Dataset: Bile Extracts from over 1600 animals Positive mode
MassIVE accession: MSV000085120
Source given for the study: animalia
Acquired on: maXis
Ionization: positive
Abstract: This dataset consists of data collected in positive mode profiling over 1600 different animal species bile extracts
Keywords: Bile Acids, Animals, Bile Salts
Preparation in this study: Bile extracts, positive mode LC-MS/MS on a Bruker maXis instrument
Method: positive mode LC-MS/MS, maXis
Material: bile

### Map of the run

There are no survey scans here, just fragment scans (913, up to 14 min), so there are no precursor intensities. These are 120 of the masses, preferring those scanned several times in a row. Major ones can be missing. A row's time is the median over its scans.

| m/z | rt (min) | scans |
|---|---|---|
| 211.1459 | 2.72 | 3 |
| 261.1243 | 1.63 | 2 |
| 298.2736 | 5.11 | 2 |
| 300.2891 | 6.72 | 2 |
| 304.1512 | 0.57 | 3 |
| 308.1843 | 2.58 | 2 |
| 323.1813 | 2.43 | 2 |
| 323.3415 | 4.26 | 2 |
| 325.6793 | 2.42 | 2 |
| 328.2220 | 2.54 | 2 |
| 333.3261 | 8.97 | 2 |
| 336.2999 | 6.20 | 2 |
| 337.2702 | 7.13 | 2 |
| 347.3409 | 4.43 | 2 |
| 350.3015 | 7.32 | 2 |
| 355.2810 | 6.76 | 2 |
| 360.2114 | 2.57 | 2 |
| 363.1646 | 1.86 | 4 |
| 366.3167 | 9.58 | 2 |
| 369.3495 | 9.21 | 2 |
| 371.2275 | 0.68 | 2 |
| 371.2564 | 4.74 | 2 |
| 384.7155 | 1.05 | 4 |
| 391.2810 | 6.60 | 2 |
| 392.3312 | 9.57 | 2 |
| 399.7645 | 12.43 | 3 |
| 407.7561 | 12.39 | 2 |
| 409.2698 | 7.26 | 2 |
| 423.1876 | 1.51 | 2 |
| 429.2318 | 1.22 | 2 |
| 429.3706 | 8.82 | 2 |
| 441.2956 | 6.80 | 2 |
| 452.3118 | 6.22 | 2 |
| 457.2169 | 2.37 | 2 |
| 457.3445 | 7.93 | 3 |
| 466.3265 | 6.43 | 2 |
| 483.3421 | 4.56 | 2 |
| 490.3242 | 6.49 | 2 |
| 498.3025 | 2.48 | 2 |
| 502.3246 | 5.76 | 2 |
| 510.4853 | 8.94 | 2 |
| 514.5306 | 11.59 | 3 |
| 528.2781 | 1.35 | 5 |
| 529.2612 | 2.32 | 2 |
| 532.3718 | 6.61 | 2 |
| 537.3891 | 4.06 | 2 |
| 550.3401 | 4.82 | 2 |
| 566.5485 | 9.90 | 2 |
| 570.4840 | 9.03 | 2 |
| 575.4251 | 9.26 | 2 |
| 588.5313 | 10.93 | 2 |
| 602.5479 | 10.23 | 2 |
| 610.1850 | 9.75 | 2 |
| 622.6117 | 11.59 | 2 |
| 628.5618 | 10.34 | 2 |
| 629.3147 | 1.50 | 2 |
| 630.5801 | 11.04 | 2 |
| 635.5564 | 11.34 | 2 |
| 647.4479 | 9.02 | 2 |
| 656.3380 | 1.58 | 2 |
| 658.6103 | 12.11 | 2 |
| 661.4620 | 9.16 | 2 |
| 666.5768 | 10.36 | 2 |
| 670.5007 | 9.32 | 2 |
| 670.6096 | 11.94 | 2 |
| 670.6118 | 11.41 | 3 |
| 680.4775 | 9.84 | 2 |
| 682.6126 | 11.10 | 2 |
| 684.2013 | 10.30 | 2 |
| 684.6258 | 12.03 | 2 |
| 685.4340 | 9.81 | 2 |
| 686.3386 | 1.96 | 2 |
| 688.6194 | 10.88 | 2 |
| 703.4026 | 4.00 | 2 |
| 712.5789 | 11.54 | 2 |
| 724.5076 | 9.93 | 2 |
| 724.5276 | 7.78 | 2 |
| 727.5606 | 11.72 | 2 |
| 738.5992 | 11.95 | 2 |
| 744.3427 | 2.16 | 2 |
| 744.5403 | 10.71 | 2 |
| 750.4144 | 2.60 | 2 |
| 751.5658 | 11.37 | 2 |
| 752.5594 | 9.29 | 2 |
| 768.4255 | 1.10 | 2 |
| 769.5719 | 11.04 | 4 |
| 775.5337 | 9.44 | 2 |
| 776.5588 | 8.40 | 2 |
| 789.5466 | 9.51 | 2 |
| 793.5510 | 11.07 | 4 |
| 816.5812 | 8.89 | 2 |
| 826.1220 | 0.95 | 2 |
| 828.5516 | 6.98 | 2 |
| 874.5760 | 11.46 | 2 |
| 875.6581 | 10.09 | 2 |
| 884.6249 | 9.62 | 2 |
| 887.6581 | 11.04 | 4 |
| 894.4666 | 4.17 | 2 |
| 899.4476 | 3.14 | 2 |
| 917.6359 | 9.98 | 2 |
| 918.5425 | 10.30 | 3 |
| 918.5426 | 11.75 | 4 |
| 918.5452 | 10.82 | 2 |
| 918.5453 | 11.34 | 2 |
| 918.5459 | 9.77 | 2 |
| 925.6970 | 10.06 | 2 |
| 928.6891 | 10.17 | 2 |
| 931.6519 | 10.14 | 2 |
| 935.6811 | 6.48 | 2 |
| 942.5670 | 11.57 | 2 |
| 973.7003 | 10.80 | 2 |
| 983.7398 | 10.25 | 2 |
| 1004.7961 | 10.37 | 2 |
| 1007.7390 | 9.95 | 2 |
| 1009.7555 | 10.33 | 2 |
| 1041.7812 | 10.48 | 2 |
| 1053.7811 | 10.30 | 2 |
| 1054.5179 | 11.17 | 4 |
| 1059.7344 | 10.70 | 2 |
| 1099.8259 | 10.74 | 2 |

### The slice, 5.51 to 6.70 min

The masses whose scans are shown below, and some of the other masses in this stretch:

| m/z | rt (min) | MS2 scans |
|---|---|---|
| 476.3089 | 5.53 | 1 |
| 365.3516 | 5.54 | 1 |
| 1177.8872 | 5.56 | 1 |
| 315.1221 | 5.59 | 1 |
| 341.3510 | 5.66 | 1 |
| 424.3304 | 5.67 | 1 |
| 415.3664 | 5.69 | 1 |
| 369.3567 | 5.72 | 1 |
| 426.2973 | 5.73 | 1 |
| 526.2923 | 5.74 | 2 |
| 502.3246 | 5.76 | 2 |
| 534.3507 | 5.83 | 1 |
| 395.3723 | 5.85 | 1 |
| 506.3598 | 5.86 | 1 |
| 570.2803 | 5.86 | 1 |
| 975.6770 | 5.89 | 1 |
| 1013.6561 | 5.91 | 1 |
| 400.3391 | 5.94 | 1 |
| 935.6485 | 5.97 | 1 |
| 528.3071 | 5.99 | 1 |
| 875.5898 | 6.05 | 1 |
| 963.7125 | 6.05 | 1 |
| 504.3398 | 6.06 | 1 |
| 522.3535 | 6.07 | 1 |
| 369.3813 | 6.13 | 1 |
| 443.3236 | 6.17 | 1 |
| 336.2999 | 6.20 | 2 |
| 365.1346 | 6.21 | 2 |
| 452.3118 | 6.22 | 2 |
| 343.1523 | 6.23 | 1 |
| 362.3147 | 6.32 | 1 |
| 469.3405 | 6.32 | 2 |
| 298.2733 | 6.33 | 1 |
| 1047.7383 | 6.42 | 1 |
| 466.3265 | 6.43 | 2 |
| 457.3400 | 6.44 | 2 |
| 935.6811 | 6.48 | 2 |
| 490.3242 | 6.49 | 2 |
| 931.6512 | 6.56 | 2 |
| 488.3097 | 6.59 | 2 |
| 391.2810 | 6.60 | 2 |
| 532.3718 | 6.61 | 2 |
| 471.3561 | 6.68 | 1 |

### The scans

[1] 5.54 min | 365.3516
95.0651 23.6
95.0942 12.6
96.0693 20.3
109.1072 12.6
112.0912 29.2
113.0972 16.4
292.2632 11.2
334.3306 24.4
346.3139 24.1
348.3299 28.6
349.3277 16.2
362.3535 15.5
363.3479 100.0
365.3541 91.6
Best ion formula, uncertain: C23H45N2O+. Some main peaks are unassigned, so the spectrum may be mixed.

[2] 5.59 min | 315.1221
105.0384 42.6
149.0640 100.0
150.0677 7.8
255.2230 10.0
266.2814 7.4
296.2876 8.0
Ion formula C18H19O5+; adduct and structure open. Some main peaks are unassigned, so the spectrum may be mixed.

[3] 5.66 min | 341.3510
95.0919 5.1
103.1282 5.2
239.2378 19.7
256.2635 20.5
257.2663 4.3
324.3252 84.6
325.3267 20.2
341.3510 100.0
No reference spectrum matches. Candidate ion formulas, none certain: C21H45N2O+, score 0.88. The first would be C21H44N2O as [M+H]+. Assuming C21H45N2O+: peaks explained: 324.3252 C21H42NO+, 256.2635 C16H34NO+, 239.2378 C16H31O+. Mass differences fit NH3 to 324.3252.

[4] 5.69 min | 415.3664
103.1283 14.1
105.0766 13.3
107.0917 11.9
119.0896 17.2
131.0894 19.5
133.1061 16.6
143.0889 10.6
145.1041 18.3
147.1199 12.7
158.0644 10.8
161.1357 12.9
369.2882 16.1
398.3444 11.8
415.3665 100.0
Best ion formula, uncertain: C27H47N2O+. Some main peaks are unassigned, so the spectrum may be mixed.

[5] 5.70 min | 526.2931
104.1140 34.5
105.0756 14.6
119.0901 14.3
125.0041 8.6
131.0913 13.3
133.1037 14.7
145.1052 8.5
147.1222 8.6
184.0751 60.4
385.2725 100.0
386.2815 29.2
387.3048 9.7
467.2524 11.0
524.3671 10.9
Ion formula C27H45NO7P+; adduct and structure open.

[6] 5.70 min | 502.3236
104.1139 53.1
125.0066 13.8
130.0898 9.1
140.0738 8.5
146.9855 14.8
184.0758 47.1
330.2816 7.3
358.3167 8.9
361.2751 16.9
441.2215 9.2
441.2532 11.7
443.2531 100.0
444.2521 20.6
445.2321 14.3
Best ion formula, uncertain: C24H50NNaO6P+. A better scan would help confirm this.
Assigned peaks: 146.9855 C4H4O4P+; 330.2816 C22H36NO+; 443.2531 C21H41NaO6P+ loss of C3H9N; 444.2521 C20H40NNaO6P+ loss of C4H10

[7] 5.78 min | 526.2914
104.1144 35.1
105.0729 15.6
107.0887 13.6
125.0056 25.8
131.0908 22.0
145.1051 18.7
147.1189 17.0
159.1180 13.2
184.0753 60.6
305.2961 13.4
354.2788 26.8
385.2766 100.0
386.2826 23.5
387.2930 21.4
Ion formula C27H45NO7P+; adduct and structure open.

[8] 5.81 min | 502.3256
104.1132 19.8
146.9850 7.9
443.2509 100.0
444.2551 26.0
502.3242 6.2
Best ion formula, uncertain: C24H50NNaO6P+. A better scan would help confirm this.

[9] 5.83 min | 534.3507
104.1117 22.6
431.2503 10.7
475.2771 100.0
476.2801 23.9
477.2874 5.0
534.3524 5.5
Ion formula C25H54NNaO7P+; adduct and structure open. This ion alone may not settle the call.

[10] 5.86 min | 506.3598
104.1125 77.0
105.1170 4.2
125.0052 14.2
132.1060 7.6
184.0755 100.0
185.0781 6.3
Probably LPC O-18:2, C26H52NO6P, as [M+H]+.

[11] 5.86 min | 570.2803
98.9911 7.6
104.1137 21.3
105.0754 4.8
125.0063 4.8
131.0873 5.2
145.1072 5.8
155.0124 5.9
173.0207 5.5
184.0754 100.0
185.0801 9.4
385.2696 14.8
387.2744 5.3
Tentatively the lipid LPS 22:6 (C28H44NO9P, [M+H]+).
Assigned peaks: 131.0873 C10H11+; 173.0207 C3H10O6P+; 387.2744 C21H39O6+ loss of C7H6NO3P

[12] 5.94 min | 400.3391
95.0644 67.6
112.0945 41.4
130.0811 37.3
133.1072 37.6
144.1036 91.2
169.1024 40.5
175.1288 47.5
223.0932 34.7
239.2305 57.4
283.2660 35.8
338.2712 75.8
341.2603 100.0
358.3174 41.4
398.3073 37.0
Best ion formula, uncertain: C23H46NO4+.

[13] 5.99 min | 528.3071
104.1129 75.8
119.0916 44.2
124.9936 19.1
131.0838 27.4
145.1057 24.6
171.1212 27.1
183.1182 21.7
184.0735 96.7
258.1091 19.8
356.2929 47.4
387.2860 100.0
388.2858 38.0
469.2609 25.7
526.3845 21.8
Best ion formula, uncertain: C27H47NO7P+.

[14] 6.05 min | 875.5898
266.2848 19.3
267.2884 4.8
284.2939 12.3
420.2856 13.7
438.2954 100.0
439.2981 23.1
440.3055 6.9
Best ion formula, uncertain: C42H89N2O12P2+.
Assigned peaks: 266.2848 C18H36N+; 284.2939 C18H38NO+

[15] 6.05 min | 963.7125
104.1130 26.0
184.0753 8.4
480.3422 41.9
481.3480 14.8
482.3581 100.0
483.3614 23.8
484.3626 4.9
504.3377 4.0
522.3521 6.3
Best ion formula, uncertain: C48H105N2O12P2+. Likely class: Glycerophospholipids.

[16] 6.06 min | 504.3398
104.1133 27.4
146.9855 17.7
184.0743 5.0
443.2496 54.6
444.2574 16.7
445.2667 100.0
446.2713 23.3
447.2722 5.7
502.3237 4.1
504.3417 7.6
Ion formula C24H52NNaO6P+; adduct and structure open. A better scan would help confirm this.

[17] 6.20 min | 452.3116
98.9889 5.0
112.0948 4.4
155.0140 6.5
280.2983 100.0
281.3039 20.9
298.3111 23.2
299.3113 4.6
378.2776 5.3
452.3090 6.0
Ion formula C22H47NO6P+; adduct and structure open. A better scan would help confirm this.

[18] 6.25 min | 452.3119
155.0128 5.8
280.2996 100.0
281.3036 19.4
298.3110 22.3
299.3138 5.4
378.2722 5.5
Tentatively the lipid LPE O-17:1 (C22H46NO6P, [M+H]+).
Assigned peaks: 280.2996 C19H38N+ loss of C3H9O6P; 298.3110 C19H40NO+ loss of C3H7O5P

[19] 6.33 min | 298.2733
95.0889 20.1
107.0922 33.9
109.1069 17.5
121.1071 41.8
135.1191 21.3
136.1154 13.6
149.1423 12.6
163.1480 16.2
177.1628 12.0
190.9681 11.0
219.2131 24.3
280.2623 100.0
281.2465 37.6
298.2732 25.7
Ion formula C18H36NO2+; adduct and structure open.

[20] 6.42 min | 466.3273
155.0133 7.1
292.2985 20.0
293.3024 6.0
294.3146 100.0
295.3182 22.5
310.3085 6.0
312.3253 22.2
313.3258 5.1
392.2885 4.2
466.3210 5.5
Ion formula C23H49NO6P+; adduct and structure open. A better scan would help confirm this.
Assigned peaks: 294.3146 C20H40N+ loss of C3H9O6P; 312.3253 C20H42NO+ loss of C3H7O5P

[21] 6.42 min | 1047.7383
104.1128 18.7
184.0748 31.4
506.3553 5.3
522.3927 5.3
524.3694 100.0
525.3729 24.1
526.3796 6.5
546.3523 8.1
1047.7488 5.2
Ion formula C52H109N2O14P2+; adduct and structure open. Some main peaks are unassigned, so the spectrum may be mixed.

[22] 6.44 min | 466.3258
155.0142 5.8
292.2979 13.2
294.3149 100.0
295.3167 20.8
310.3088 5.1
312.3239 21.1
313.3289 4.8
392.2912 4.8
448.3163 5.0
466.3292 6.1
Ion formula C23H49NO6P+; adduct and structure open. A better scan would help confirm this.
Assigned peaks: 294.3149 C20H40N+ loss of C3H9O6P; 392.2912 C20H43NO4P+ loss of C3H6O2; 466.3292 C23H49NO6P+ (precursor)

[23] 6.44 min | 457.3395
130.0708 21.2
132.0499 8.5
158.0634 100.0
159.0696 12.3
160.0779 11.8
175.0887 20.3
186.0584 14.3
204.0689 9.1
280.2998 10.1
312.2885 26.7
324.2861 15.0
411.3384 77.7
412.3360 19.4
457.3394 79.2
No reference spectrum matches. Formula: undetermined. Mass differences fit CH2O2 to 411.3384.

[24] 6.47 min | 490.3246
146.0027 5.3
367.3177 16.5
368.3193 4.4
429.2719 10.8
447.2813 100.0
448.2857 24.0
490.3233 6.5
Ion formula C23H50NNaO6P+; adduct and structure open. A better scan would help confirm this.

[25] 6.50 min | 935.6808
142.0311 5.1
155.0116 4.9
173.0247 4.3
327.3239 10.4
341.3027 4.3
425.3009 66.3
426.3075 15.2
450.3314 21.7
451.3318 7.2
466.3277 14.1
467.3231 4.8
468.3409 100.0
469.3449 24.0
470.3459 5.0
Ion formula C46H101N2O12P2+; adduct and structure open. Likely class: Glycerophospholipids.
Assigned peaks: 155.0116 C3H8O5P+

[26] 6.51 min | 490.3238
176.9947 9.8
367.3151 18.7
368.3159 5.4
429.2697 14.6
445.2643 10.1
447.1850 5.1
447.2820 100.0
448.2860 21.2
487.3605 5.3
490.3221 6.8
Ion formula C23H50NNaO6P+; adduct and structure open. A better scan would help confirm this.

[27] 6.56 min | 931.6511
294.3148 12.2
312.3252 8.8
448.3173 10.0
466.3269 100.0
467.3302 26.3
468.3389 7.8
Best ion formula, uncertain: C46H97N2O12P2+.
Assigned peaks: 294.3148 C20H40N+; 312.3252 C20H42NO+

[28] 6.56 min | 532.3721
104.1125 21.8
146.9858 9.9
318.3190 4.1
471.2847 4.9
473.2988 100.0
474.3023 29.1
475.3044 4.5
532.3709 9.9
Probably LPC O-18:0, C26H56NO6P, as [M+Na]+.
Assigned peaks: 146.9858 C4H4O4P+; 473.2988 C23H47NaO6P+ loss of C3H9N; 532.3709 C26H56NNaO6P+ (precursor)

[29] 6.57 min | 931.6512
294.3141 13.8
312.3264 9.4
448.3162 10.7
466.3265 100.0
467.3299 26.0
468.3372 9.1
Best ion formula, uncertain: C46H97N2O12P2+.
Assigned peaks: 312.3264 C20H42NO+

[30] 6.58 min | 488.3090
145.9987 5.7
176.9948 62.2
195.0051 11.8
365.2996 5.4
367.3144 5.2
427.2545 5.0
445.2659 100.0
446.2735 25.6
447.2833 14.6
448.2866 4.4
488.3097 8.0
Ion formula C23H48NNaO6P+; adduct and structure open.

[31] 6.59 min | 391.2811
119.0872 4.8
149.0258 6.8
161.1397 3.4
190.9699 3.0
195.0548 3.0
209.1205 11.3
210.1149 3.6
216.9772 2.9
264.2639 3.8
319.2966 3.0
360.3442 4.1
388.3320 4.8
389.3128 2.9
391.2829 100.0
Best ion formula, uncertain: C22H40NaO4+.

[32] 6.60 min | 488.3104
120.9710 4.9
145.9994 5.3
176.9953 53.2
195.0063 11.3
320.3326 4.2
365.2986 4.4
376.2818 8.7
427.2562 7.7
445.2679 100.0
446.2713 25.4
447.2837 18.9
Tentatively the lipid LPE O-18:1 (C23H48NO6P, [M+Na]+).
Assigned peaks: 145.9994 C2H6NNaO3P+; 445.2679 C21H43NaO6P+ loss of C2H5N; 447.2837 C21H45NaO6P+ loss of C2H3N

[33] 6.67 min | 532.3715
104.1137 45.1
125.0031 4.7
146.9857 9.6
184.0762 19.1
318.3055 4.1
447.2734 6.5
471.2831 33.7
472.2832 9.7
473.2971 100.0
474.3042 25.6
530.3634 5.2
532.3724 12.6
Ion formula C26H56NNaO6P+; adduct and structure open. A better scan would help confirm this.

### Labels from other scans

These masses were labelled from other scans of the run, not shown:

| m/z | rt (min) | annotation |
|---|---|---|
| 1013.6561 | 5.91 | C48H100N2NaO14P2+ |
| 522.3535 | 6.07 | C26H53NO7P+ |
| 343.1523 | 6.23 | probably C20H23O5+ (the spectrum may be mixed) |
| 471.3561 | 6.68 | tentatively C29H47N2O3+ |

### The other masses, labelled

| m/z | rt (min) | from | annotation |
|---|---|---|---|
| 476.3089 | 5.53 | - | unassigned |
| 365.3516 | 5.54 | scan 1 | tentatively C23H45N2O+ (the spectrum may be mixed) |
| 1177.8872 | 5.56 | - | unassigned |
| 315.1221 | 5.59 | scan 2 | probably C18H19O5+ (the spectrum may be mixed) |
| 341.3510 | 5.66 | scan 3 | unassigned |
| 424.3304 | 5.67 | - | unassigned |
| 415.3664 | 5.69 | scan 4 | tentatively C27H47N2O+ (the spectrum may be mixed) |
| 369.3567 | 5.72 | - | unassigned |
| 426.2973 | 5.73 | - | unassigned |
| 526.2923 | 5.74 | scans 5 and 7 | probably C27H45NO7P+ |
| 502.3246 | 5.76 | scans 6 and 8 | tentatively C24H50NNaO6P+ |
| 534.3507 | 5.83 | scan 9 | probably C25H54NNaO7P+ |
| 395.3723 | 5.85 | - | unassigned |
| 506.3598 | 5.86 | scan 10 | likely LPC O-18:2, C26H52NO6P [M+H]+ |
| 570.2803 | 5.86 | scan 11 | tentatively LPS 22:6, C28H44NO9P [M+H]+ |
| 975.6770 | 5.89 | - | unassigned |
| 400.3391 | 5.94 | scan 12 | tentatively C23H46NO4+ |
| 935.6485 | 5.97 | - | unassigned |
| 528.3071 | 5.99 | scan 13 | tentatively C27H47NO7P+ |
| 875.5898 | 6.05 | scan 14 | tentatively C42H89N2O12P2+ |
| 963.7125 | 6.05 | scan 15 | tentatively C48H105N2O12P2+ |
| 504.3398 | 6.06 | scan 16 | probably C24H52NNaO6P+ |
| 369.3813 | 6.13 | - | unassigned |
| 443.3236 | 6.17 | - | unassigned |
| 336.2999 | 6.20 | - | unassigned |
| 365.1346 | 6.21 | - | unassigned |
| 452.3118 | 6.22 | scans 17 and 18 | tentatively LPE O-17:1, C22H46NO6P [M+H]+ |
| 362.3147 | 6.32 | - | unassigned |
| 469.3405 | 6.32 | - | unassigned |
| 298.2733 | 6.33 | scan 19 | probably C18H36NO2+ |
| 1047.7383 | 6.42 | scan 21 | probably C52H109N2O14P2+ (the spectrum may be mixed) |
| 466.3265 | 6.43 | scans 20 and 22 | probably C23H49NO6P+ |
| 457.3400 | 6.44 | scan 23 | unassigned |
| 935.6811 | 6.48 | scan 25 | C46H101N2O12P2+ |
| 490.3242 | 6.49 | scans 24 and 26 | probably C23H50NNaO6P+ |
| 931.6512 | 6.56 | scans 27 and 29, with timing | probably [2M+H]+ of the molecule that gives 488.3097 (tentatively LPE O-18:1) |
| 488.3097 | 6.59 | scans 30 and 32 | tentatively LPE O-18:1, C23H48NO6P [M+Na]+ |
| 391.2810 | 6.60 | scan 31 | tentatively C22H40NaO4+ |
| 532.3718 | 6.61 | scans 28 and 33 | likely LPC O-18:0, C26H56NO6P [M+Na]+ |

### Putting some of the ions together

- At 6.59 min, 2 masses probably come from one molecule, tentatively LPE O-18:1 (C23H48NO6P): 488.3097 [M+Na]+ and 931.6512 [2M+H]+.